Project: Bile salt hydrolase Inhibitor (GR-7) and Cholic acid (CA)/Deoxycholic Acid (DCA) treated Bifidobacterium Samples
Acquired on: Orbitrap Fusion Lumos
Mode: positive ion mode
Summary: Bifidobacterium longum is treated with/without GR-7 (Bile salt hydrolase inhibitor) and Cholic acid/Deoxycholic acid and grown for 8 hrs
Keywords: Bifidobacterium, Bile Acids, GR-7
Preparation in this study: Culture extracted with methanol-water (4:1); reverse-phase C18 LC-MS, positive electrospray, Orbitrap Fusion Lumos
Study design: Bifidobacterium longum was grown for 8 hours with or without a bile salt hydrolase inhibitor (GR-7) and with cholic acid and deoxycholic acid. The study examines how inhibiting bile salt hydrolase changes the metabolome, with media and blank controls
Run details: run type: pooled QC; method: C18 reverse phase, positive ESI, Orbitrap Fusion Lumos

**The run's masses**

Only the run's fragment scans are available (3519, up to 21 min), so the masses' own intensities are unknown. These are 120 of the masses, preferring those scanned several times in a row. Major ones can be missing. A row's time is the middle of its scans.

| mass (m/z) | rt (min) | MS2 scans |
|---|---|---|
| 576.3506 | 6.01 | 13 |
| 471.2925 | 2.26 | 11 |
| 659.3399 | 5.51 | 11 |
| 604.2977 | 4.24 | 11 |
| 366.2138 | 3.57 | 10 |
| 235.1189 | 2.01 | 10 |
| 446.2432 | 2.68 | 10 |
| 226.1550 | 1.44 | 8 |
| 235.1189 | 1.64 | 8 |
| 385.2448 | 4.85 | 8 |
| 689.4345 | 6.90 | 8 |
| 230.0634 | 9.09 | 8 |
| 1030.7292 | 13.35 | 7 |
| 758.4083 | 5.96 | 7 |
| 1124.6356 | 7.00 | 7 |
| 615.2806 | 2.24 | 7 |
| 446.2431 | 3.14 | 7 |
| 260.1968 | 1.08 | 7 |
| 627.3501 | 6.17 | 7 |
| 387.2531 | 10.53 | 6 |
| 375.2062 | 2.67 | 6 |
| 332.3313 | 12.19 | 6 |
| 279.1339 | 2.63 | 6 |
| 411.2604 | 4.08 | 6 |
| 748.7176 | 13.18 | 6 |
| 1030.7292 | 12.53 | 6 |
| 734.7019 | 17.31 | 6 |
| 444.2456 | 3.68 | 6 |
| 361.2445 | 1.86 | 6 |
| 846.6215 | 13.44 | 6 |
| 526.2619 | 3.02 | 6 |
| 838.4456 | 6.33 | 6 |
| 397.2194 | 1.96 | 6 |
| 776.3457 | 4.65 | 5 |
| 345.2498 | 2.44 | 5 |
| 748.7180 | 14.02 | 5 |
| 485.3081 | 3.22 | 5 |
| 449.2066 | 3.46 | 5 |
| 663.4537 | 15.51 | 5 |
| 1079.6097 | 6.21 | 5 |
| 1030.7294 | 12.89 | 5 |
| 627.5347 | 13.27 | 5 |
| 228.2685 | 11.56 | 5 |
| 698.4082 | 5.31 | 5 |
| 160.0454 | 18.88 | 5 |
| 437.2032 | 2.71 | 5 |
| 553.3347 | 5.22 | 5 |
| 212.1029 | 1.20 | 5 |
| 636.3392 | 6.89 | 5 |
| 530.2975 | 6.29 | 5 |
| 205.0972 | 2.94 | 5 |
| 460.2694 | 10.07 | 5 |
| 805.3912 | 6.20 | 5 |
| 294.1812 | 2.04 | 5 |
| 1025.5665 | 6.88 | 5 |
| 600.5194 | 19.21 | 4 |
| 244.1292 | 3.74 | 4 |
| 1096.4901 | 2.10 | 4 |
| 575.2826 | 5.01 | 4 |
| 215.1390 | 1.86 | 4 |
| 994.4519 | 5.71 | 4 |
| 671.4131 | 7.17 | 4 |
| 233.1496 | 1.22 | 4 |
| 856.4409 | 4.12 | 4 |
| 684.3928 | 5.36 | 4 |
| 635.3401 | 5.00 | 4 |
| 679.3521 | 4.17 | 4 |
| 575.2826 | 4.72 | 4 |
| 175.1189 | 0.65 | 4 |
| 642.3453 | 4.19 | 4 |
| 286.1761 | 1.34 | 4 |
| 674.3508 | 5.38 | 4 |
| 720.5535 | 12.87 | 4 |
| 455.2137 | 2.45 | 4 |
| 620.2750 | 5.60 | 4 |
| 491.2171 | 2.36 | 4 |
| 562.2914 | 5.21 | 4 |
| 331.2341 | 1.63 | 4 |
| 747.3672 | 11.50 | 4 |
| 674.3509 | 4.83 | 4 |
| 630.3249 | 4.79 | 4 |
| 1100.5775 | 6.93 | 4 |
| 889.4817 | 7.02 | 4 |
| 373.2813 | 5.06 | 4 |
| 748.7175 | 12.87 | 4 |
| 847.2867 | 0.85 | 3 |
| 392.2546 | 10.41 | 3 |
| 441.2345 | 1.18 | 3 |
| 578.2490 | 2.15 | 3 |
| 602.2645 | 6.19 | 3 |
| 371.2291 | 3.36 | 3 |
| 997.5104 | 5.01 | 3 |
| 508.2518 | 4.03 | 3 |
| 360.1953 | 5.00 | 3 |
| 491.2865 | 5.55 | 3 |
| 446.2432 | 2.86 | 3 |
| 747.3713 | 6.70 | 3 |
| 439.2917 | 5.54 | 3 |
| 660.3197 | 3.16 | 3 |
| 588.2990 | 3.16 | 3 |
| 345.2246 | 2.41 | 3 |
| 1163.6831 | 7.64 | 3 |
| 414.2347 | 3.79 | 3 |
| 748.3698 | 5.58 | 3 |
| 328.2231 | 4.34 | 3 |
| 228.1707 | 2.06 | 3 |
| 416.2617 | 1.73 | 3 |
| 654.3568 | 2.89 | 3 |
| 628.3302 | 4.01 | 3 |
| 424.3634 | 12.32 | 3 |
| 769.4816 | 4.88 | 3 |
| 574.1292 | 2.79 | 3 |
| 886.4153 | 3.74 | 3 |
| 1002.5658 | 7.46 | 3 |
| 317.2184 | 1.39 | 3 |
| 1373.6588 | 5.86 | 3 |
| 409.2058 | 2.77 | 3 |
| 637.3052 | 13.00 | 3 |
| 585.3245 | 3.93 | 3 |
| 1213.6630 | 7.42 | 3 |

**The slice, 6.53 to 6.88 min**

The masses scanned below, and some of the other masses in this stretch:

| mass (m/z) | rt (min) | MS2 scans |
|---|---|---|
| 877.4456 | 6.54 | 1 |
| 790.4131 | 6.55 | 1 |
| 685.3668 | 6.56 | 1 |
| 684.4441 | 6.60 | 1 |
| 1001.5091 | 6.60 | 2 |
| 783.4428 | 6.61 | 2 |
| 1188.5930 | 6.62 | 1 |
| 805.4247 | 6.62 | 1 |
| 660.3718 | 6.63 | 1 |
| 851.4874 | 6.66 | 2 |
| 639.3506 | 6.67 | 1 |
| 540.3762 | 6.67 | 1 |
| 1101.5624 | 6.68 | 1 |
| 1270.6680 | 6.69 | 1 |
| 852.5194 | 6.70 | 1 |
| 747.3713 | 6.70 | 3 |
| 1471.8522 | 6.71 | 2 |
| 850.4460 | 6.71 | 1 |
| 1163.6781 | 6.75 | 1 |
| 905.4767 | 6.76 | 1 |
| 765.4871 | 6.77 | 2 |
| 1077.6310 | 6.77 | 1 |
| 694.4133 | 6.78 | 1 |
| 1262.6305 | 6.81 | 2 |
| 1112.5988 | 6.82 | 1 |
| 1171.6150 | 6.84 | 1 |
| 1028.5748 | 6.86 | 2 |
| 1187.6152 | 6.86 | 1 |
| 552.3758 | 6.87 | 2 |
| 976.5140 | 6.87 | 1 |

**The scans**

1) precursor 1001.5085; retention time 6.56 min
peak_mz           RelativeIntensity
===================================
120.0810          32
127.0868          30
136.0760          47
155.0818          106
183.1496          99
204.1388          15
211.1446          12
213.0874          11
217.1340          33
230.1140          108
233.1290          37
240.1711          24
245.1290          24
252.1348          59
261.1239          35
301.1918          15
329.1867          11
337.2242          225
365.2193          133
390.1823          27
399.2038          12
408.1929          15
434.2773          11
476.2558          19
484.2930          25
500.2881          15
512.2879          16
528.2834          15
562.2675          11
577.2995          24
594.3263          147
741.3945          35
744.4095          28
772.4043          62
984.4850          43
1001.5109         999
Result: [M+H]+ of C50H68N10O12; a weak lead is CCC(C)C(NC(=O)C1CCCN1C(=O)CNC(=O)C1CCCN1C(=O)C(Cc1ccccc1)NC(=O)C1CCCN1C(=O)C(N)Cc1ccc(O)cc1)C(=O)N1CCCC1C(=O)NC(CC(N)=O)C(=O)O or something close to it. Likely class: Carboxylic acids and derivatives.
Assigned peaks: 120.0810 C8H10N+ | 127.0868 C6H11N2O+ | 136.0760 C8H10NO+ | 155.0818 C7H11N2O2+ | 183.1496 C10H19N2O+ | 204.1388 C13H18NO+ | 211.1446 C11H19N2O2+ | 217.1340 C13H17N2O+ | 233.1290 C13H17N2O2+ | 240.1711 C12H22N3O2+ | 245.1290 C14H17N2O2+ | 252.1348 C12H18N3O3+ | 261.1239 C14H17N2O3+ | 301.1918 C18H25N2O2+ | 329.1867 C19H25N2O3+ | 337.2242 C19H31NO4+• | 365.2193 C19H25N8+ | 390.1823 C11H28N5O10+ | 399.2038 C22H23N8+ | 434.2773 C23H32N9+ | 484.2930 C27H34N9+ | 500.2881 C27H34N9O+ | 562.2675 C31H32N9O2+ | 594.3263 C31H48NO10+ | 1001.5109 C50H69N10O12+ precursor
Structure candidates for C50H68N10O12 [M+H]+, most likely first: CCC(C)C(NC(=O)C1CCCN1C(=O)CNC(=O)C1CCCN1C(=O)C(Cc1ccccc1)NC(=O)C1CCCN1C(=O)C(N)Cc1ccc(O)cc1)C(=O)N1CCCC1C(=O)NC(CC(N)=O)C(=O)O, p=0.38 | none of these, p=0.62

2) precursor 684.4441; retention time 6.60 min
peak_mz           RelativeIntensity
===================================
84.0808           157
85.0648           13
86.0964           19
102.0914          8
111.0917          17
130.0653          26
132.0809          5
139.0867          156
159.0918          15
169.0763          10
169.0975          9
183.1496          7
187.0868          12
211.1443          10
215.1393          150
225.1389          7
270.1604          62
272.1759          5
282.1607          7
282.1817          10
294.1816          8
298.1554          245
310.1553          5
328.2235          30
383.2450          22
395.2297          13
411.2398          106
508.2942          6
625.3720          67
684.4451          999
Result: Fragments with one fitting formula: 159.0918 C10H11N2+, 139.0867 C7H11N2O+, 130.0653 C9H8N+, 111.0917 C6H11N2+, 86.0964 C5H12N+, 85.0648 C5H9O+, 84.0808 C5H10N+. Possible markers: 84.0808 (lysine or pipecolate immonium). No confident formula. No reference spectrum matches.

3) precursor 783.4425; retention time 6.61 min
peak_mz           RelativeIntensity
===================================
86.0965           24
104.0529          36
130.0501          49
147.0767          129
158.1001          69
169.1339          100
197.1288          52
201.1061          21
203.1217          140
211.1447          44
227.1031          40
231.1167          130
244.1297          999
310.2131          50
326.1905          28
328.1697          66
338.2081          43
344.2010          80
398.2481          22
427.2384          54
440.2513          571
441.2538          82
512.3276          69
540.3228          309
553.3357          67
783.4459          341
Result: C36H63N8O9S+; most likely C36H62N8O9S as [M+H]+. No structure assigned.
Assigned peaks: 130.0501 C5H8NO3+ | 147.0767 C5H11N2O3+ | 158.1001 C8H16NS+ | 169.1339 C9H17N2O+ | 203.1217 C9H19N2OS+ | 310.2131 C16H28N3O3+ | 328.1697 C23H22NO+ | 344.2010 C24H26NO+ | 783.4459 C36H63N8O9S+ precursor

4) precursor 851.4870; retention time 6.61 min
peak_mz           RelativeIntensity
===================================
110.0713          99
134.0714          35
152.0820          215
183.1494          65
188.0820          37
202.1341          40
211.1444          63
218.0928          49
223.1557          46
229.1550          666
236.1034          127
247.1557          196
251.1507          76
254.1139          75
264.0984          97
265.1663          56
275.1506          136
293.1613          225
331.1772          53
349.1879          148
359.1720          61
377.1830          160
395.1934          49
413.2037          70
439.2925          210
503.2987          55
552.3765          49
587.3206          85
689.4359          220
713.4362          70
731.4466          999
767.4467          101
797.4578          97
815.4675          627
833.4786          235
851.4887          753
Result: Fragments with one fitting formula: 152.0820 C7H10N3O+, 110.0713 C5H8N3+. No confident formula. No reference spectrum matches.

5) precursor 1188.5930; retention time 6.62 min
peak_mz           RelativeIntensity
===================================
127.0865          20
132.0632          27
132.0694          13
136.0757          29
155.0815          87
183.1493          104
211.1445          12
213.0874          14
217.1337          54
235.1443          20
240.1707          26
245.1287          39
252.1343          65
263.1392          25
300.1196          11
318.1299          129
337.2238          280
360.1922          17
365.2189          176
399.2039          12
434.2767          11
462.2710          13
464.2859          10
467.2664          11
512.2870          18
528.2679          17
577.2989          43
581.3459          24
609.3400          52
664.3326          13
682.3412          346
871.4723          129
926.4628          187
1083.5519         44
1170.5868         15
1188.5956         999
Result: C58H82N11O16+; most likely C58H81N11O16 as [M+H]+. No structure assigned.
Assigned peaks: 127.0865 C6H11N2O+ | 136.0757 C8H10NO+ | 155.0815 C7H11N2O2+ | 183.1493 C10H19N2O+ | 217.1337 C13H17N2O+ | 235.1443 C13H19N2O2+ | 240.1707 C12H22N3O2+ | 245.1287 C14H17N2O2+ | 252.1343 C12H18N3O3+ | 263.1392 C14H19N2O3+ | 337.2238 C17H29N4O3+ | 1083.5519 C55H75N10O13+ | 1188.5956 C58H82N11O16+ precursor

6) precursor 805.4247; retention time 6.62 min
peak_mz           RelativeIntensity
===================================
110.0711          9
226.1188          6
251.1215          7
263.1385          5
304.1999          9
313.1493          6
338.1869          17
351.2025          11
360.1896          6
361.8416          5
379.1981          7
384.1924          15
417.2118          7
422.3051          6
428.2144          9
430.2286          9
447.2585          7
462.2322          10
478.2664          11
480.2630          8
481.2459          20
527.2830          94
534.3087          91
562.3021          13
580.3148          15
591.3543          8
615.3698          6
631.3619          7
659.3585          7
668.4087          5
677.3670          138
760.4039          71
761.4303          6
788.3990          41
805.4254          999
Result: Elutes with scan 3, and together they fit one molecule, C36H62N8O9S, as [M+H]+ there and [M+Na]+ here. The ion is then C36H62N8NaO9S+.
Assigned peaks: 110.0711 C5H8N3+ | 226.1188 C10H16N3O3+ | 304.1999 C15H27N3NaO2+ | 351.2025 C17H27N4O4+ | 462.2322 C20H33N5NaO6+ | 760.4039 C35H59N7NaO8S+ loss of CH3NO | 788.3990 C36H59N7NaO9S+ loss of NH3 | 805.4254 C36H62N8NaO9S+ precursor

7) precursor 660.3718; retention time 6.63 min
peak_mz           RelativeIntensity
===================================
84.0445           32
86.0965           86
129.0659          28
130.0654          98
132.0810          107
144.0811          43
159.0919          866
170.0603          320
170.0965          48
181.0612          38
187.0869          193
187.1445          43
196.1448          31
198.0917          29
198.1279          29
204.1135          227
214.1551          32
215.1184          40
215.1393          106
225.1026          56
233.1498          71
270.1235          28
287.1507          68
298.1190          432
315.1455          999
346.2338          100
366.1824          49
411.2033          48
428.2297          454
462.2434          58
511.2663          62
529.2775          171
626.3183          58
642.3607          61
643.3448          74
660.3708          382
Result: C32H50N7O8+; most likely C32H49N7O8 as [M+H]+. No structure assigned.
Assigned peaks: 86.0965 C5H12N+ | 130.0654 C9H8N+ | 132.0810 C9H10N+ | 144.0811 C10H10N+ | 159.0919 C10H11N2+ | 170.0603 C11H8NO+ | 170.0965 C12H12N+ | 187.0869 C11H11N2O+ | 187.1445 C9H19N2O2+ | 204.1135 C11H14N3O+ | 215.1393 C10H19N2O3+ | 225.1026 C14H13N2O+ | 287.1507 C15H19N4O2+ | 298.1190 C16H16N3O3+ | 315.1455 C16H19N4O3+ | 411.2033 C22H27N4O4+ | 428.2297 C22H30N5O4+ | 511.2663 C26H35N6O5+ | 529.2775 C26H37N6O6+ | 642.3607 C32H48N7O7+ loss of H2O | 643.3448 C32H47N6O8+ loss of NH3 | 660.3708 C32H50N7O8+ precursor

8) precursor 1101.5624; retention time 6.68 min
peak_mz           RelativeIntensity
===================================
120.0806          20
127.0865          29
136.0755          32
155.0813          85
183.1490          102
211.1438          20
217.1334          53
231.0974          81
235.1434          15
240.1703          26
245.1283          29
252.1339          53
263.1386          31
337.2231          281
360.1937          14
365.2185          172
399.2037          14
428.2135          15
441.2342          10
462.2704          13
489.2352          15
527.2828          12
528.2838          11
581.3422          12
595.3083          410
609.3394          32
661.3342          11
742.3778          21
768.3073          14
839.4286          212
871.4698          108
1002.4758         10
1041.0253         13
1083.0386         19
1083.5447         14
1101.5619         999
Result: C55H77N10O14+; most likely C55H76N10O14 as [M+H]+. No structure assigned.
Assigned peaks: 120.0806 C8H10N+ | 127.0865 C6H11N2O+ | 136.0755 C8H10NO+ | 155.0813 C7H11N2O2+ | 183.1490 C10H19N2O+ | 211.1438 C11H19N2O2+ | 217.1334 C13H17N2O+ | 231.0974 C9H15N2O5+ | 240.1703 C12H22N3O2+ | 245.1283 C14H17N2O2+ | 252.1339 C12H18N3O3+ | 263.1386 C14H19N2O3+ | 337.2231 C17H29N4O3+ | 839.4286 C41H59N8O11+ | 1101.5619 C55H77N10O14+ precursor

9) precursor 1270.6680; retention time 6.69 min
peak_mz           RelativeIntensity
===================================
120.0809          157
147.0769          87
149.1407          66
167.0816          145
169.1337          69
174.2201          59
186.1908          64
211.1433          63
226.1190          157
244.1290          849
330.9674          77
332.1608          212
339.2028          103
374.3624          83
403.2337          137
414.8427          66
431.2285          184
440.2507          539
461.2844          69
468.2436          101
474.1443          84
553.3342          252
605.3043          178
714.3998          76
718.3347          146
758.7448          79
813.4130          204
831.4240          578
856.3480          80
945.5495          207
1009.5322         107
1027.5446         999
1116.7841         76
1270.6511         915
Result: Fragments with one fitting formula: 169.1337 C9H17N2O+, 167.0816 C8H11N2O2+, 120.0809 C8H10N+. Possible markers: 120.0809 (phenylalanine immonium). No confident formula. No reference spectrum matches.

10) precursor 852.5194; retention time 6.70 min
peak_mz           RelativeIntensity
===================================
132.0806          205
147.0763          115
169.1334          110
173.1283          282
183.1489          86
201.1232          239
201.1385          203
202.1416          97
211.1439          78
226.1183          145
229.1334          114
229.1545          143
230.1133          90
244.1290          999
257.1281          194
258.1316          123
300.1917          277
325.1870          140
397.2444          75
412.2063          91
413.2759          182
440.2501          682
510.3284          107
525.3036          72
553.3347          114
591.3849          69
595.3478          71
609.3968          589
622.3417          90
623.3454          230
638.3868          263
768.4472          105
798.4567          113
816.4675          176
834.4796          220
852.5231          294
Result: Fragments with one fitting formula: 173.1283 C8H17N2O2+, 169.1334 C9H17N2O+, 147.0763 C5H11N2O3+, 132.0806 C9H10N+. No confident formula. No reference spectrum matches.

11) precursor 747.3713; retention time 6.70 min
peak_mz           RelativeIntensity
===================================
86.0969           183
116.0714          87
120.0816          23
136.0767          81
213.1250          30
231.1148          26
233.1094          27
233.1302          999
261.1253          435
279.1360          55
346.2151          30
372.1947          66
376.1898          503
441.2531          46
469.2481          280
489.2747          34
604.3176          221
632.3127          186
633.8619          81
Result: C39H51N6O9+; most likely C39H50N6O9 as [M+H]+. No structure assigned. Likely class: Polypeptides.
Assigned peaks: 86.0969 C5H12N+ | 116.0714 C5H10NO2+ | 261.1253 C17H15N3+• | 279.1360 C15H15N6+ | 372.1947 C25H26NO2+ | 376.1898 C24H26NO3+ | 441.2531 C29H33N2O2+ | 469.2481 C30H33N2O3+ | 604.3176 C38H42N3O4+
Structure candidates for C39H50N6O9 [M+H]+, most likely first: CC(C)CC(NC(=O)C(Cc1ccccc1)NC(=O)C1CCC(=O)N1)C(=O)N1CCCC1C(=O)NC(Cc1ccc(O)cc1)C(=O)N1CCCC1C(=O)O (in silico), p=0.18 | none of these, p=0.82

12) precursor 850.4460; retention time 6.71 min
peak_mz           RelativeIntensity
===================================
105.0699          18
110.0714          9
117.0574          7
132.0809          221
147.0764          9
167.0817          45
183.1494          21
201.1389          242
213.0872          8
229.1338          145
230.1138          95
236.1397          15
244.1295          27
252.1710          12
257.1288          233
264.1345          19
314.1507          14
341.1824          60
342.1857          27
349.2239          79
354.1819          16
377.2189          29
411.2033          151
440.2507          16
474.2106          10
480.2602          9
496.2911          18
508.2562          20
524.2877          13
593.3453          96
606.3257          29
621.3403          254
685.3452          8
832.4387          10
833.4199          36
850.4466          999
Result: Tentative composition C42H60N9O10+.
Assigned peaks: 105.0699 C8H9+ | 132.0809 C9H10N+ | 167.0817 C8H11N2O2+ | 183.1494 C10H19N2O+ | 201.1389 C13H17N2+ | 229.1338 C14H17N2O+ | 236.1397 C12H18N3O2+ | 252.1710 C13H22N3O2+ | 257.1288 C15H17N2O2+ | 264.1345 C13H18N3O3+ | 349.2239 C18H29N4O3+ | 354.1819 C20H24N3O3+ | 833.4199 C42H57N8O10+ loss of NH3 | 850.4466 C42H60N9O10+ precursor

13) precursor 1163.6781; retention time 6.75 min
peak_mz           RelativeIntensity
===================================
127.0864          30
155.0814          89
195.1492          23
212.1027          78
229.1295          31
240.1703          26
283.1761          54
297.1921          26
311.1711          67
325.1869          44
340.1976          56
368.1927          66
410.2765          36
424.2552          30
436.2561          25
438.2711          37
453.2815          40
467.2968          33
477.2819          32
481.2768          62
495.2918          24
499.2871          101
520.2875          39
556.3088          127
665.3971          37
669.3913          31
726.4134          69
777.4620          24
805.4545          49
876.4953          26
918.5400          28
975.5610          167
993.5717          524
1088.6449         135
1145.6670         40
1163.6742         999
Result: Mass differences fit C2H5NO2 to 1088.6449. Fragments with one fitting formula: 155.0814 C7H11N2O2+, 127.0864 C6H11N2O+. No confident formula. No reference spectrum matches.

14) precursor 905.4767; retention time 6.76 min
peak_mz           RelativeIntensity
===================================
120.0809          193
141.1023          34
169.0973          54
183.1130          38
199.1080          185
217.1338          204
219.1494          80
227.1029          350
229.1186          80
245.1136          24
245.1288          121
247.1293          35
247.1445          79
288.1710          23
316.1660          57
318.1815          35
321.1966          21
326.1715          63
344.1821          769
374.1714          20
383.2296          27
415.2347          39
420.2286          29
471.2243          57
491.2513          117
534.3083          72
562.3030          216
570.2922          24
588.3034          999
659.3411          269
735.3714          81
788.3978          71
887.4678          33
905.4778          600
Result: [M+H]+ of C46H64N8O11; a weak lead is CC(NC(=O)C(NC(=O)C(N)Cc1ccccc1)C(C)C)C(=O)N1CCCC1C(=O)NC(Cc1ccccc1)C(=O)N1CCCC1C(=O)NC(CCC(=O)O)C(=O)NC(C(=O)O)C(C)C or something close to it. Likely class: Carboxylic acids and derivatives.
Assigned peaks: 120.0809 C8H10N+ | 169.0973 C8H13N2O2+ | 199.1080 C9H15N2O3+ | 217.1338 C13H17N2O+ | 219.1494 C13H19N2O+ | 245.1288 C14H17N2O2+ | 247.1445 C14H19N2O2+ | 316.1660 C17H22N3O3+ | 491.2513 C25H31N8O3+ | 562.3030 C31H40N5O5+ | 588.3034 C29H42N5O8+ | 905.4778 C46H65N8O11+ precursor

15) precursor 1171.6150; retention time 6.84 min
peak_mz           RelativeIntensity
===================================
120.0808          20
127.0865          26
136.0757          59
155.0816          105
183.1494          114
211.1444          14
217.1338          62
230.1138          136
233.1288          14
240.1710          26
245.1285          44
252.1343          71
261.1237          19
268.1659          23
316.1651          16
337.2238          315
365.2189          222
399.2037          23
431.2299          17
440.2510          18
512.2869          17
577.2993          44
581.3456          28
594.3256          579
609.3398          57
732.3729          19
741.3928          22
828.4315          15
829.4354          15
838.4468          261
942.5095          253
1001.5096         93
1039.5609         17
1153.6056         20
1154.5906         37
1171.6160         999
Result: Fragments with one fitting formula: 155.0816 C7H11N2O2+, 136.0757 C8H10NO+. No confident formula. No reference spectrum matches.

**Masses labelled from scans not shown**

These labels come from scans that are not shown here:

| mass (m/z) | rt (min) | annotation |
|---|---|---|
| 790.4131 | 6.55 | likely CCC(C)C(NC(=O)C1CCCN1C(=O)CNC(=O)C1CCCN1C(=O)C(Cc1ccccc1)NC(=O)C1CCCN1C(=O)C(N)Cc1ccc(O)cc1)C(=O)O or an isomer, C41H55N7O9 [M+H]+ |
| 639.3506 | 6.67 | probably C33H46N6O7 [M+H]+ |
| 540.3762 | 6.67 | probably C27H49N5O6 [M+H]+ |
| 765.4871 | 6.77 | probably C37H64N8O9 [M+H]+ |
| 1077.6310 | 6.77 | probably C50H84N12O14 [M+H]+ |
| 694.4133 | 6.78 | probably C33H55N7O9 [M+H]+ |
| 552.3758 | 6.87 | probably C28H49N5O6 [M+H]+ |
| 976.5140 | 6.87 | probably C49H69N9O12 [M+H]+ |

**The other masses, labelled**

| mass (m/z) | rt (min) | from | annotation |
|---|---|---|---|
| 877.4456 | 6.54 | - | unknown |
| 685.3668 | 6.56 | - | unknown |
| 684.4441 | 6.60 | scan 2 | unknown |
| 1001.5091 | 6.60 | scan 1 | tentatively CCC(C)C(NC(=O)C1CCCN1C(=O)CNC(=O)C1CCCN1C(=O)C(Cc1ccccc1)NC(=O)C1CCCN1C(=O)C(N)Cc1ccc(O)cc1)C(=O)N1CCCC1C(=O)NC(CC(N)=O)C(=O)O or an isomer, C50H68N10O12 [M+H]+ |
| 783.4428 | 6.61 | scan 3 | probably C36H62N8O9S [M+H]+ |
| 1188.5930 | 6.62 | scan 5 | probably C58H81N11O16 [M+H]+ |
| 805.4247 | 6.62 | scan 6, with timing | probably [M+Na]+ of the molecule that gives 783.4428 (C36H62N8O9S) |
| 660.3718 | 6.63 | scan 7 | probably C32H49N7O8 [M+H]+ |
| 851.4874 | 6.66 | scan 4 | unknown |
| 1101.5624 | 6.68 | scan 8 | probably C55H76N10O14 [M+H]+ |
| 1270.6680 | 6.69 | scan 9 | unknown |
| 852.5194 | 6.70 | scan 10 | unknown |
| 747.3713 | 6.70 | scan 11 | probably C39H50N6O9 [M+H]+ |
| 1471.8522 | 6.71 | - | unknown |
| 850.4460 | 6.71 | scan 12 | tentatively C42H60N9O10+ |
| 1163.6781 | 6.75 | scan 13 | unknown |
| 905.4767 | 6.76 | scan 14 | tentatively CC(NC(=O)C(NC(=O)C(N)Cc1ccccc1)C(C)C)C(=O)N1CCCC1C(=O)NC(Cc1ccccc1)C(=O)N1CCCC1C(=O)NC(CCC(=O)O)C(=O)NC(C(=O)O)C(C)C or an isomer, C46H64N8O11 [M+H]+ |
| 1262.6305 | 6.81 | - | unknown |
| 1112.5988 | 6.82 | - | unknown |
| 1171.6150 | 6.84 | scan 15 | unknown |
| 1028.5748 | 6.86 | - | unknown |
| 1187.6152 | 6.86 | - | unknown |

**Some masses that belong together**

- At 6.61 min, 2 masses probably come from one molecule, C36H62N8O9S: 783.4428 [M+H]+ and 805.4247 [M+Na]+.